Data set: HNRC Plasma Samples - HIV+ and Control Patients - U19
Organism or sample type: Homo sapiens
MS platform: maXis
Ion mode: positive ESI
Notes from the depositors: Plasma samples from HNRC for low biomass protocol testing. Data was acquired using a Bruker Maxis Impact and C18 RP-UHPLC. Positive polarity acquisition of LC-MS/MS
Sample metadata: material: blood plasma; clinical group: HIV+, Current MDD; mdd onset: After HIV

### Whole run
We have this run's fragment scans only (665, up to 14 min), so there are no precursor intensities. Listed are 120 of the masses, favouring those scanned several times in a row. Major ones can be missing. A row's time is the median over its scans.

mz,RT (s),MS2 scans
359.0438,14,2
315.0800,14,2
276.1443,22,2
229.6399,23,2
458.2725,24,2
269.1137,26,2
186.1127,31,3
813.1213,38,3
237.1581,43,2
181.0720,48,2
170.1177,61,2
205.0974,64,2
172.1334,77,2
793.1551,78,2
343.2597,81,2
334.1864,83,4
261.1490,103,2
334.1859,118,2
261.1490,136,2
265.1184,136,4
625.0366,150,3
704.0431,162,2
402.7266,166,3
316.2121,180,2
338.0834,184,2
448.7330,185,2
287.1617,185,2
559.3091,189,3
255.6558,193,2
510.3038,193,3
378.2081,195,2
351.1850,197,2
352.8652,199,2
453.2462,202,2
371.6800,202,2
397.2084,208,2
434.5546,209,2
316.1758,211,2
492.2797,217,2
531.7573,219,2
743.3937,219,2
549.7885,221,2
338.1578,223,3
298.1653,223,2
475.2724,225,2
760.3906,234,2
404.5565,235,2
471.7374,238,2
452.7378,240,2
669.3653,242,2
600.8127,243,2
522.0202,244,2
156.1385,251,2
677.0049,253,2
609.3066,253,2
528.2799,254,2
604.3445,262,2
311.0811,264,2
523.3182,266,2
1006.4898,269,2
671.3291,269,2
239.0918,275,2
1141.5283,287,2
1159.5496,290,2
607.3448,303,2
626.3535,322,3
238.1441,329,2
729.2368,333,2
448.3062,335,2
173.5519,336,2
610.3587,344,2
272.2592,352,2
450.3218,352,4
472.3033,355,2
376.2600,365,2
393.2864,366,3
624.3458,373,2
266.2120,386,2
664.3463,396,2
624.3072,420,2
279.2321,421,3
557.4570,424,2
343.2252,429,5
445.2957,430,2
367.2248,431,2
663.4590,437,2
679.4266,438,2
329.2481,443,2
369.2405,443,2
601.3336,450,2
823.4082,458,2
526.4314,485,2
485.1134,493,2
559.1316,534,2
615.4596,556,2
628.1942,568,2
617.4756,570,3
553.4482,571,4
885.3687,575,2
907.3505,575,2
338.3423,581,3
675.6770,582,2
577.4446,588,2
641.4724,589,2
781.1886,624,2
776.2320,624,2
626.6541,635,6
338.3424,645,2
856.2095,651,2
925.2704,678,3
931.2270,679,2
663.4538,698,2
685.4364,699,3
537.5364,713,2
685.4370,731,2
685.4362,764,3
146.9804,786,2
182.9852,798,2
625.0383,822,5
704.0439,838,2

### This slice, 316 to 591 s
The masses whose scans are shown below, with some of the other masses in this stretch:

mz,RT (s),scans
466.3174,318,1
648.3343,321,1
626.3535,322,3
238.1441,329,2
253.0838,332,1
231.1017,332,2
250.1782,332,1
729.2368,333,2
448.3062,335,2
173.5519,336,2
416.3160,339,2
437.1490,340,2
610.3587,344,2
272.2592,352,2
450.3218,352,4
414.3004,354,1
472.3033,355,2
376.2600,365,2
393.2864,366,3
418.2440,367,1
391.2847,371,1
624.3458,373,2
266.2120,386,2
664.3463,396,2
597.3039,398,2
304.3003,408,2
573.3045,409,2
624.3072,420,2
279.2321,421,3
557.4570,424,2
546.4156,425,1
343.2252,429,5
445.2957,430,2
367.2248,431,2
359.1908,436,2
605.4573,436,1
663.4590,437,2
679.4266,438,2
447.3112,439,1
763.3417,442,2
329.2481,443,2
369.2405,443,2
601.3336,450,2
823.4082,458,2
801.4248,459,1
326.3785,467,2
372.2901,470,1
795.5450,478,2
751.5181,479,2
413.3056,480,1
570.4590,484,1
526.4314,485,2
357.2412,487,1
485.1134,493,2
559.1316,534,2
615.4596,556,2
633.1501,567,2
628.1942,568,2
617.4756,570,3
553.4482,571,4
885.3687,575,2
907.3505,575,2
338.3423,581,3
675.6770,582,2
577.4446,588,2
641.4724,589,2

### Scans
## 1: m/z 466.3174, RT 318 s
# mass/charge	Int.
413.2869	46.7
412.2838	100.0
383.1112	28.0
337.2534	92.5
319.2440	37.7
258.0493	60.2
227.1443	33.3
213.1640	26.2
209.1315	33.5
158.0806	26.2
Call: The ion is C26H44NO6+. Confidence 1.00. Class: Steroids and steroid derivatives.
Annotated peaks:
  158.0806: C7H12NO3+
  213.1640: C16H21+
  227.1443: C16H19O+
  337.2534: C24H33O+
  412.2838: C26H38NO3+ (loss of 3 H2O)

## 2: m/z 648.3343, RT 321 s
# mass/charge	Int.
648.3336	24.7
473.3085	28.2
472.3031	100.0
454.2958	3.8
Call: C32H51NNaO11+; most likely C32H51NO11 as [M+Na]+. No structure assigned. Confidence 0.97. Class: Steroids and steroid derivatives.
Annotated peaks:
  472.3031: C26H43NNaO5+
  648.3336: precursor
Ranked candidates for C32H51NO11 [M+Na]+:
  0.14 Glycochenodeoxycholic acid 3-glucuronide, CC(CCC(=O)NCC(=O)O)C1CCC2C3C(O)CC4CC(OC5OC(C(=O)O)C(O)C(O)C5O)CCC4(C)C3CCC12C
  0.10 CC(CCC(=O)NCC(=O)O)C1CCC2C3CCC4CC(OC5OC(C(=O)O)C(O)C(O)C5O)CCC4(C)C3CC(O)C12C (in silico)
  0.76 not listed

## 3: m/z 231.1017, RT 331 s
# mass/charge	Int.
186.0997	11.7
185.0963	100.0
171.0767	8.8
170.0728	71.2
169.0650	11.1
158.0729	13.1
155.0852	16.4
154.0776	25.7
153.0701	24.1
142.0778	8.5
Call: C14H15O3+; most likely C14H14O3 as [M+H]+. No structure assigned. Confidence 0.97. Class: Naphthalenes.
Annotated peaks:
  153.0701: C12H9+ (loss of C2H6O3)
  154.0776: C12H10+•
  155.0852: C12H11+ (loss of C2H4O3)
  158.0729: C11H10O+•
  169.0650: C12H9O+ (loss of C2H6O2)
  170.0728: C12H10O+•
  185.0963: C13H13O+ (loss of CH2O2)

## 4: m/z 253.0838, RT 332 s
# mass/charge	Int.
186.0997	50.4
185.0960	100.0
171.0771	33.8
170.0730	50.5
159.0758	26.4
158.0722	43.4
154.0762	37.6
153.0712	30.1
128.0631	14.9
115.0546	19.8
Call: Elutes with scan 3, and the two masses fit one molecule, C14H14O3, as [M+H]+ there and [M+Na]+ here. The ion is then C14H14NaO3+.
Annotated peaks:
  115.0546: C9H7+
  128.0631: C10H8+•
  158.0722: C11H10O+•
  170.0730: C12H10O+•
  185.0960: C13H13O+ (loss of CHNaO2)

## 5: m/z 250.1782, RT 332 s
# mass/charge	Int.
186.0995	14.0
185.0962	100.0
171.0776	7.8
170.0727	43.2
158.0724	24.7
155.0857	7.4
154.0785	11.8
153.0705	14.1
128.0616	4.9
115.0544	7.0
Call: Tentative composition C13H25NNaO2+. This ion alone may not settle the call. Some main peaks are unassigned, so the spectrum may be mixed.

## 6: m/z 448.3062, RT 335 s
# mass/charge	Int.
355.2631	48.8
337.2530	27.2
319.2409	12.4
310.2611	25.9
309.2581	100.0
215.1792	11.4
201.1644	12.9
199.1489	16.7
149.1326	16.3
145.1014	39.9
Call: The ion is C26H42NO5+. Confidence 1.00. Class: Steroids and steroid derivatives.
Annotated peaks:
  145.1014: C11H13+
  149.1326: C11H17+
  199.1489: C15H19+
  201.1644: C15H21+
  215.1792: C16H23+
  309.2581: C23H33+
  337.2530: C24H33O+
  355.2631: C24H35O2+ (loss of C2H7NO3)

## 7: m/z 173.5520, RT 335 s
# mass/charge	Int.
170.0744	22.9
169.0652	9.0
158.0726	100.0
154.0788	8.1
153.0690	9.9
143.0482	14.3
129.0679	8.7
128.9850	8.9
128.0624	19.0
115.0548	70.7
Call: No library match. Formula: undetermined.

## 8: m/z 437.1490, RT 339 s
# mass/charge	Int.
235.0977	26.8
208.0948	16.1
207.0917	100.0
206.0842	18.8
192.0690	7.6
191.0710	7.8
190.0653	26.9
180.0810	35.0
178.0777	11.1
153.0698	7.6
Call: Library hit: Losartan carboxylic acid; C22H21ClN6O2; [M+H]+; CCCCc1nc(Cl)c(C(=O)O)n1Cc1ccc(-c2ccccc2-c2nn[nH]n2)cc1. Compound class: Benzenoids / Benzene and substituted derivatives.
Annotated peaks:
  153.0698: C12H9+
  178.0777: C14H10+•
  180.0810: C13H10N+
  190.0653: C14H8N+
  206.0842: C14H10N2+•
  207.0917: C14H11N2+
  235.0977: C14H11N4+

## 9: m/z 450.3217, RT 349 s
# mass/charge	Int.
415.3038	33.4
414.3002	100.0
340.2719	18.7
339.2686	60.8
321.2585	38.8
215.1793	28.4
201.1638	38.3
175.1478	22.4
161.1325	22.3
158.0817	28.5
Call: Likely Glycoursodeoxycholic acid, CC(CCC(=O)NCC(=O)O)C1CCC2C3C(O)CC4CC(O)CCC4(C)C3CCC12C (C26H43NO5, [M+H]+). Confidence 0.84. Class: Steroids and steroid derivatives.
Annotated peaks:
  158.0817: C7H12NO3+
  161.1325: C12H17+
  175.1478: C13H19+
  201.1638: C15H21+
  215.1793: C16H23+
  321.2585: C24H33+
  339.2686: C24H35O+
  414.3002: C26H40NO3+ (loss of 2 H2O)
Ranked candidates for C26H43NO5 [M+H]+:
  0.84 Glycoursodeoxycholic acid, CC(CCC(=O)NCC(=O)O)C1CCC2C3C(O)CC4CC(O)CCC4(C)C3CCC12C
  0.03 glycodeoxycholic acid, CC(CCC(=O)NCC(=O)O)C1CCC2C3CCC4CC(O)CCC4(C)C3CC(O)C12C
  0.13 not listed

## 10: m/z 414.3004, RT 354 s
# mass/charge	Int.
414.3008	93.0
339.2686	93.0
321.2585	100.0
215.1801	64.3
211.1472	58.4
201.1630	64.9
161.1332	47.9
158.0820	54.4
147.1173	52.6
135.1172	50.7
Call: Comes out with scan 9, and together they fit one molecule, C26H43NO5, as [M+H]+ there and [M+H-2H2O]+ here. So this ion is probably C26H40NO3+.
Annotated peaks:
  135.1172: C10H15+
  147.1173: C11H15+
  158.0820: C7H12NO3+
  161.1332: C12H17+
  215.1801: C16H23+
  321.2585: C24H33+ (loss of C2H7NO3)
  339.2686: C24H35O+ (loss of C2H5NO2)
  414.3008: precursor

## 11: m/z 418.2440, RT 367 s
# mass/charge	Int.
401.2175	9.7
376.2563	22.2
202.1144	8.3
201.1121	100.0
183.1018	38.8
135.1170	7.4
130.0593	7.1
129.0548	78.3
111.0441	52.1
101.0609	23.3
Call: C20H32O8, [M+NH4]+: (AA-BD)2 cylic or an isomer (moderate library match). C1CCCOC(=O)CCCCC(=O)OCCCCOC(=O)CCCCC(=O)O1.
Annotated peaks:
  111.0441: C6H7O2+
  129.0548: C6H9O3+
  183.1018: C10H15O3+
  201.1121: C10H17O4+
  401.2175: C20H33O8+ (loss of NH3)

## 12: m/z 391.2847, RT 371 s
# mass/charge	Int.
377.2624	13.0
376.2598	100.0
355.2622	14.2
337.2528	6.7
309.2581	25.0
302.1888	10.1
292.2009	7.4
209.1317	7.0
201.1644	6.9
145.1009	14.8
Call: 12-Ketolithocholic acid, CC(CCC(=O)O)C1CCC2C3CCC4CC(O)CCC4(C)C3CC(=O)C12C or a close isomer (C24H38O4, [M+H]+). Confidence 0.90. Class: Steroids and steroid derivatives.
Annotated peaks:
  145.1009: C11H13+
  201.1644: C15H21+
  302.1888: C19H26O3+•
  309.2581: C23H33+
  337.2528: C24H33O+ (loss of 3 H2O)
  355.2622: C24H35O2+ (loss of 2 H2O)
  376.2598: C23H36O4+•
Ranked candidates for C24H38O4 [M+H]+:
  0.37 12-Ketolithocholic acid, CC(CCC(=O)O)C1CCC2C3CCC4CC(O)CCC4(C)C3CC(=O)C12C
  0.03 7beta-Hydroxy-12-oxo-5beta-cholan-24-oic Acid, CC(CCC(=O)O)C1CCC2C3C(O)CC4CCCCC4(C)C3CC(=O)C12C
  0.60 not listed

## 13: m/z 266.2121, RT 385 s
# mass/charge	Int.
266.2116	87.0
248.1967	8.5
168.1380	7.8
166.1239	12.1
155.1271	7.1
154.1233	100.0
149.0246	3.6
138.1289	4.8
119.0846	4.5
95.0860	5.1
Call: Tentative composition C16H28NO2+. The call may need more than this one scan. Confidence 0.55.
Annotated peaks:
  95.0860: C7H11+
  138.1289: C9H16N+
  154.1233: C9H16NO+
  168.1380: C10H18NO+ (loss of C6H10O)
  266.2116: precursor

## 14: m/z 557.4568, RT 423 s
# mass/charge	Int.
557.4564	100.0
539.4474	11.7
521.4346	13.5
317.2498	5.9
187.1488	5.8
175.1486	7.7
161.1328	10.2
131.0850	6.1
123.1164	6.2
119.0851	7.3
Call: Tentative composition C36H61O4+. Confidence 0.81.
Annotated peaks:
  119.0851: C9H11+
  123.1164: C9H15+
  131.0850: C10H11+
  161.1328: C12H17+
  175.1486: C13H19+
  187.1488: C14H19+
  521.4346: C36H57O2+ (loss of 2 H2O)
  539.4474: C36H59O3+ (loss of H2O)
  557.4564: precursor

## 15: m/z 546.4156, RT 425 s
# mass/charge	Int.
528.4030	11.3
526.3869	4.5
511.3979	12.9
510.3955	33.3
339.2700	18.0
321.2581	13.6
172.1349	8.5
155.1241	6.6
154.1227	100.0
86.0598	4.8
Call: C33H56NO5+; most likely C33H55NO5 as [M+H]+. No structure assigned. Confidence 0.98. Class: Steroids and steroid derivatives.
Annotated peaks:
  86.0598: C4H8NO+
  154.1227: C9H16NO+
  339.2700: C24H35O+
  510.3955: C33H52NO3+ (loss of 2 H2O)
Ranked candidates for C33H55NO5 [M+H]+:
  0.20 Deoxycholic acid-gabapentin, CC(CCC(=O)NCC1(CC(=O)O)CCCCC1)C1CCC2C3CCC4CC(O)CCC4(C)C3CC(O)C12C (in silico)
  0.10 CC(CCC(=O)NCC1(CC(=O)O)CCCCC1)C1CCC2C3C(O)CC4CC(O)CCC4(C)C3CCC12C
  0.70 not listed

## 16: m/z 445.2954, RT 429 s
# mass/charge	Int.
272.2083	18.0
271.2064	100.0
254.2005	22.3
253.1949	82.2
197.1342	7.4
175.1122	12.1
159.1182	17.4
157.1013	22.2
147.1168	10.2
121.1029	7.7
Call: C27H41O5+; most likely C27H40O5 as [M+H]+. No structure assigned. Confidence 0.97. Class: Steroids and steroid derivatives.
Annotated peaks:
  147.1168: C11H15+
  157.1013: C12H13+
  175.1122: C12H15O+
  253.1949: C19H25+
  271.2064: C19H27O+

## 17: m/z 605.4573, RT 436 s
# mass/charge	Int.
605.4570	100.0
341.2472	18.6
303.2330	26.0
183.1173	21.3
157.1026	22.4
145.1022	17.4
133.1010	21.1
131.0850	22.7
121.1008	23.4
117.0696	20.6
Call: The ion is C40H61O4+. Confidence 0.95.
Annotated peaks:
  117.0696: C9H9+
  121.1008: C9H13+
  131.0850: C10H11+
  133.1010: C10H13+
  145.1022: C11H13+
  183.1173: C14H15+
  303.2330: C20H31O2+
  341.2472: C23H33O2+
  605.4570: precursor

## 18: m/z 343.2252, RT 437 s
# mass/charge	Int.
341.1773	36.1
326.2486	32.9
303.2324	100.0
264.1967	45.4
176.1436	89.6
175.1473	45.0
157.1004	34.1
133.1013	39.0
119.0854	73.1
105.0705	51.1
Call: C20H32NaO3+; most likely C20H32O3 as [M+Na]+. No structure assigned. This scan alone may not settle the call. Confidence 0.72.
Annotated peaks:
  105.0705: C8H9+
  119.0854: C9H11+
  133.1013: C10H13+
  303.2324: C20H31O2+ (loss of HNaO)

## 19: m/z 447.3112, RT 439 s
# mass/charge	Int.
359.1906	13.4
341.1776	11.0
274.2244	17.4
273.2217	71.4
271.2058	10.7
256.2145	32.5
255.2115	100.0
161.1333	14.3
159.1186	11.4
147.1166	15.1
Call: C27H43O5+; most likely C27H42O5 as [M+H]+. No structure assigned. Confidence 0.94.
Annotated peaks:
  147.1166: C11H15+
  161.1333: C12H17+
  255.2115: C19H27+
  271.2058: C19H27O+
  273.2217: C19H29O+

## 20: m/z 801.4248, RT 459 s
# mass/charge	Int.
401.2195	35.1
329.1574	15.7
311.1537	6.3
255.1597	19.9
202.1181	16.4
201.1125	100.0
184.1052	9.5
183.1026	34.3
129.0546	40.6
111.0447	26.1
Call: Tentative composition C40H65O16+. Confidence 0.82.
Annotated peaks:
  111.0447: C6H7O2+
  129.0546: C6H9O3+
  183.1026: C10H15O3+
  201.1125: C10H17O4+
  255.1597: C14H23O4+
Ranked candidates:
  0.17 (AA-BD)2 cylic, O=C1CCCCC(=O)OCCCCOC(=O)CCCCC(=O)OCCCCO1 as [2M+H]+
  0.11 O=C1CCCCC(=O)OCCCCOC(=O)CCCCC(=O)OCCCCOC(=O)CCCCC(=O)OCCCCOC(=O)CCCCC(=O)OCCCCO1 as [M+H]+
  0.03 CC1COC(=O)CCCCC(=O)OCC(C)COC(=O)CCCCC(=O)OC1 as [2M+H]+ (in silico)
  0.03 CC1OC(=O)CCCCC(=O)OC(C)C(C)OC(=O)CCCCC(=O)OC1C as [2M+H]+ (in silico)
  0.66 not listed

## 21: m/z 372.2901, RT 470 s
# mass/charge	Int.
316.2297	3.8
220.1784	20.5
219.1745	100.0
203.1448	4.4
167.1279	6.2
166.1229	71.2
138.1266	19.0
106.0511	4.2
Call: Tentative composition C24H38NO2+. Confidence 0.76.
Annotated peaks:
  166.1229: C10H16NO+
  219.1745: C15H23O+

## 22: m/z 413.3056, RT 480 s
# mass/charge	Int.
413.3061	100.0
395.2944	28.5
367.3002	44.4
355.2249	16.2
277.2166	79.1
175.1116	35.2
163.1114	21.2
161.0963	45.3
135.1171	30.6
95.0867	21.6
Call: The ion is C27H41O3+. Confidence 1.00. Class: Steroids and steroid derivatives.
Annotated peaks:
  135.1171: C10H15+
  161.0963: C11H13O+
  163.1114: C11H15O+
  175.1116: C12H15O+
  277.2166: C18H29O2+
  367.3002: C26H39O+ (loss of CH2O2)
  395.2944: C27H39O2+ (loss of H2O)
  413.3061: precursor

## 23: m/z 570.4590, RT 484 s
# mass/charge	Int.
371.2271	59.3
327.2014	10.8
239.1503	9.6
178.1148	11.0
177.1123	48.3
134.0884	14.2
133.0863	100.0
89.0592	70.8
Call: C29H64NO9+; most likely C29H60O9 as [M+NH4]+. No structure assigned. Confidence 0.94. Class: Organooxygen compounds.
Annotated peaks:
  89.0592: C4H9O2+
  133.0863: C6H13O3+
  177.1123: C8H17O4+
  327.2014: C14H31O8+
  371.2271: C16H35O9+
Ranked candidates for C29H60O9 [M+NH4]+:
  0.26 CCCCCCCCCCCC(C)OCCOCCOCCOCCOCCOCCOCCOCCO
  0.14 CCCCCCCCCCCCCOCCOCCOCCOCCOCCOCCOCCOCCO
  0.04 CCCCCCCCCCC(CC)OCCOCCOCCOCCOCCOCCOCCOCCO (in silico)
  0.03 CCCCCCC(CCCCCC)OCCOCCOCCOCCOCCOCCOCCOCCO (in silico)
  0.53 not listed

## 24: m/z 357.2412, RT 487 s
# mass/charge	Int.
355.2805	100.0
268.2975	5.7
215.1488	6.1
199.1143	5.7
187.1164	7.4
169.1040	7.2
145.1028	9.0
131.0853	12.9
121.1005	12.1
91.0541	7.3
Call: Tentative composition C23H33O3+. Possibly formed in the source. Some main peaks are unassigned, so the spectrum may be mixed.

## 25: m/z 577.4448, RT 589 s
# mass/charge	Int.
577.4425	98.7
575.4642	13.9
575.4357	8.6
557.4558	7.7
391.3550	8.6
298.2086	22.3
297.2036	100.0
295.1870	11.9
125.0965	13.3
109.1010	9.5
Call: Tentative composition C33H62NaO6+. Confidence 0.52.
Annotated peaks:
  109.1010: C8H13+
  125.0965: C8H13O+
  297.2036: C15H30NaO4+
  391.3550: C24H48NaO2+
  577.4425: precursor

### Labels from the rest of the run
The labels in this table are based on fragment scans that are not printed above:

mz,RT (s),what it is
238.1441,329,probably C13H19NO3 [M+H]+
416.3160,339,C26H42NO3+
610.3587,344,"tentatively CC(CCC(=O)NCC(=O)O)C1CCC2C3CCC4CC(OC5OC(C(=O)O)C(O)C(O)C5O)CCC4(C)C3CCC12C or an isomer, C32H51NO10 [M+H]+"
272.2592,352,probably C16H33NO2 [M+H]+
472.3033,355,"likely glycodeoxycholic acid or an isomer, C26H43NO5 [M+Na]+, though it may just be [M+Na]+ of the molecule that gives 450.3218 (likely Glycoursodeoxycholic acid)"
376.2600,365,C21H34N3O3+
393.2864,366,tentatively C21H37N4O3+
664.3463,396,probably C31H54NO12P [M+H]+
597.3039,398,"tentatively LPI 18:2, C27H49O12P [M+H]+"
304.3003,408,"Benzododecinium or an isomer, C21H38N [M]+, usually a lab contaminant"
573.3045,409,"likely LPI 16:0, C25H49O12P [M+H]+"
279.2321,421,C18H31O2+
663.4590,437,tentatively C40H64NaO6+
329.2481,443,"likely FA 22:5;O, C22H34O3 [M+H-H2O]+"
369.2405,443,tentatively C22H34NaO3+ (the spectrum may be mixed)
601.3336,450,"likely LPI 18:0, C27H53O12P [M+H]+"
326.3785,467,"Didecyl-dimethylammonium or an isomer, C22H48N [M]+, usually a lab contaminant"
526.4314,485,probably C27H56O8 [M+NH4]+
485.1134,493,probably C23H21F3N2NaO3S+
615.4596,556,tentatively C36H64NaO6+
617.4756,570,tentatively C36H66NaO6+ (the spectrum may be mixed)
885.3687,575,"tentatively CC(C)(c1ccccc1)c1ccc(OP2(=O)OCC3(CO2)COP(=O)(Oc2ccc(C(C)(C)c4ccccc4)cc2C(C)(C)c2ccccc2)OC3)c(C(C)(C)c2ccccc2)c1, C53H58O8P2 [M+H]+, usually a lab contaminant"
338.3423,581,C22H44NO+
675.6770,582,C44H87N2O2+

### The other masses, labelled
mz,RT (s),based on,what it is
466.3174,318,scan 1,C26H44NO6+
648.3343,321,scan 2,probably C32H51NO11 [M+Na]+
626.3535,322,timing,probably [M+H]+ of the molecule that gives 648.3343 (C32H51NO11)
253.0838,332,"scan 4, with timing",probably [M+Na]+ of the molecule that gives 231.1017 (C14H14O3)
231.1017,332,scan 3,probably C14H14O3 [M+H]+
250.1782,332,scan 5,tentatively C13H25NNaO2+ (the spectrum may be mixed)
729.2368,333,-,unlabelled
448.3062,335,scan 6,C26H42NO5+
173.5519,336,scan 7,unlabelled
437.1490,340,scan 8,"putatively Losartan carboxylic acid, C22H21ClN6O2 [M+H]+"
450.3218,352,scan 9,"likely Glycoursodeoxycholic acid, C26H43NO5 [M+H]+"
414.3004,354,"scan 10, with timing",probably [M+H-2H2O]+ of the molecule that gives 450.3218 (likely Glycoursodeoxycholic acid)
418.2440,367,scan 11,"tentatively (AA-BD)2 cylic or an isomer, C20H32O8 [M+NH4]+, usually a lab contaminant"
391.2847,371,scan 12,"12-Ketolithocholic acid or an isomer, C24H38O4 [M+H]+"
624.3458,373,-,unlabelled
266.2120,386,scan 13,tentatively C16H28NO2+
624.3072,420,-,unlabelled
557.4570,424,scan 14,tentatively C36H61O4+
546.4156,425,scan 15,probably C33H55NO5 [M+H]+
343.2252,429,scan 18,probably C20H32O3 [M+Na]+
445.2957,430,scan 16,probably C27H40O5 [M+H]+
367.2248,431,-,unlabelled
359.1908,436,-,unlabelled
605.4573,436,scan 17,C40H61O4+
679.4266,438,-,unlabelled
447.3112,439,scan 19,probably C27H42O5 [M+H]+
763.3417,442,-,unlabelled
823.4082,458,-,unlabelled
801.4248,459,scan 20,tentatively C40H65O16+
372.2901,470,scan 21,tentatively C24H38NO2+
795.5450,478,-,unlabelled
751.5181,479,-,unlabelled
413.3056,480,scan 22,C27H41O3+
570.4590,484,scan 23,probably C29H60O9 [M+NH4]+
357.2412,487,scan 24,tentatively C23H33O3+ (the spectrum may be mixed)
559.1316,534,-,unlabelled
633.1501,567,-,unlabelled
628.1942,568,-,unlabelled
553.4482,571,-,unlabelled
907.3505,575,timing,"probably [M+Na]+ of the molecule that gives 885.3687 (C53H58O8P2), usually a lab contaminant"
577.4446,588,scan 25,tentatively C33H62NaO6+
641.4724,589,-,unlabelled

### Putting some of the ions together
- At 321 s, 2 masses probably come from one molecule, C32H51NO11: 648.3343 [M+Na]+ and 626.3535 [M+H]+.
- At 332 s, 2 masses probably come from one molecule, C14H14O3: 231.1017 [M+H]+ and 253.0838 [M+Na]+.
- At 352 s, 2 masses probably come from one molecule, likely Glycoursodeoxycholic acid (C26H43NO5): 450.3218 [M+H]+ and 414.3004 [M+H-2H2O]+.
- At 575 s, 2 masses probably come from one molecule, tentatively CC(C)(c1ccccc1)c1ccc(OP2(=O)OCC3(CO2)COP(=O)(Oc2ccc(C(C)(C)c4ccccc4)cc2C(C)(C)c2ccccc2)OC3)c(C(C)(C)c2ccccc2)c1 (C53H58O8P2), usually a lab contaminant: 885.3687 [M+H]+ and 907.3505 [M+Na]+.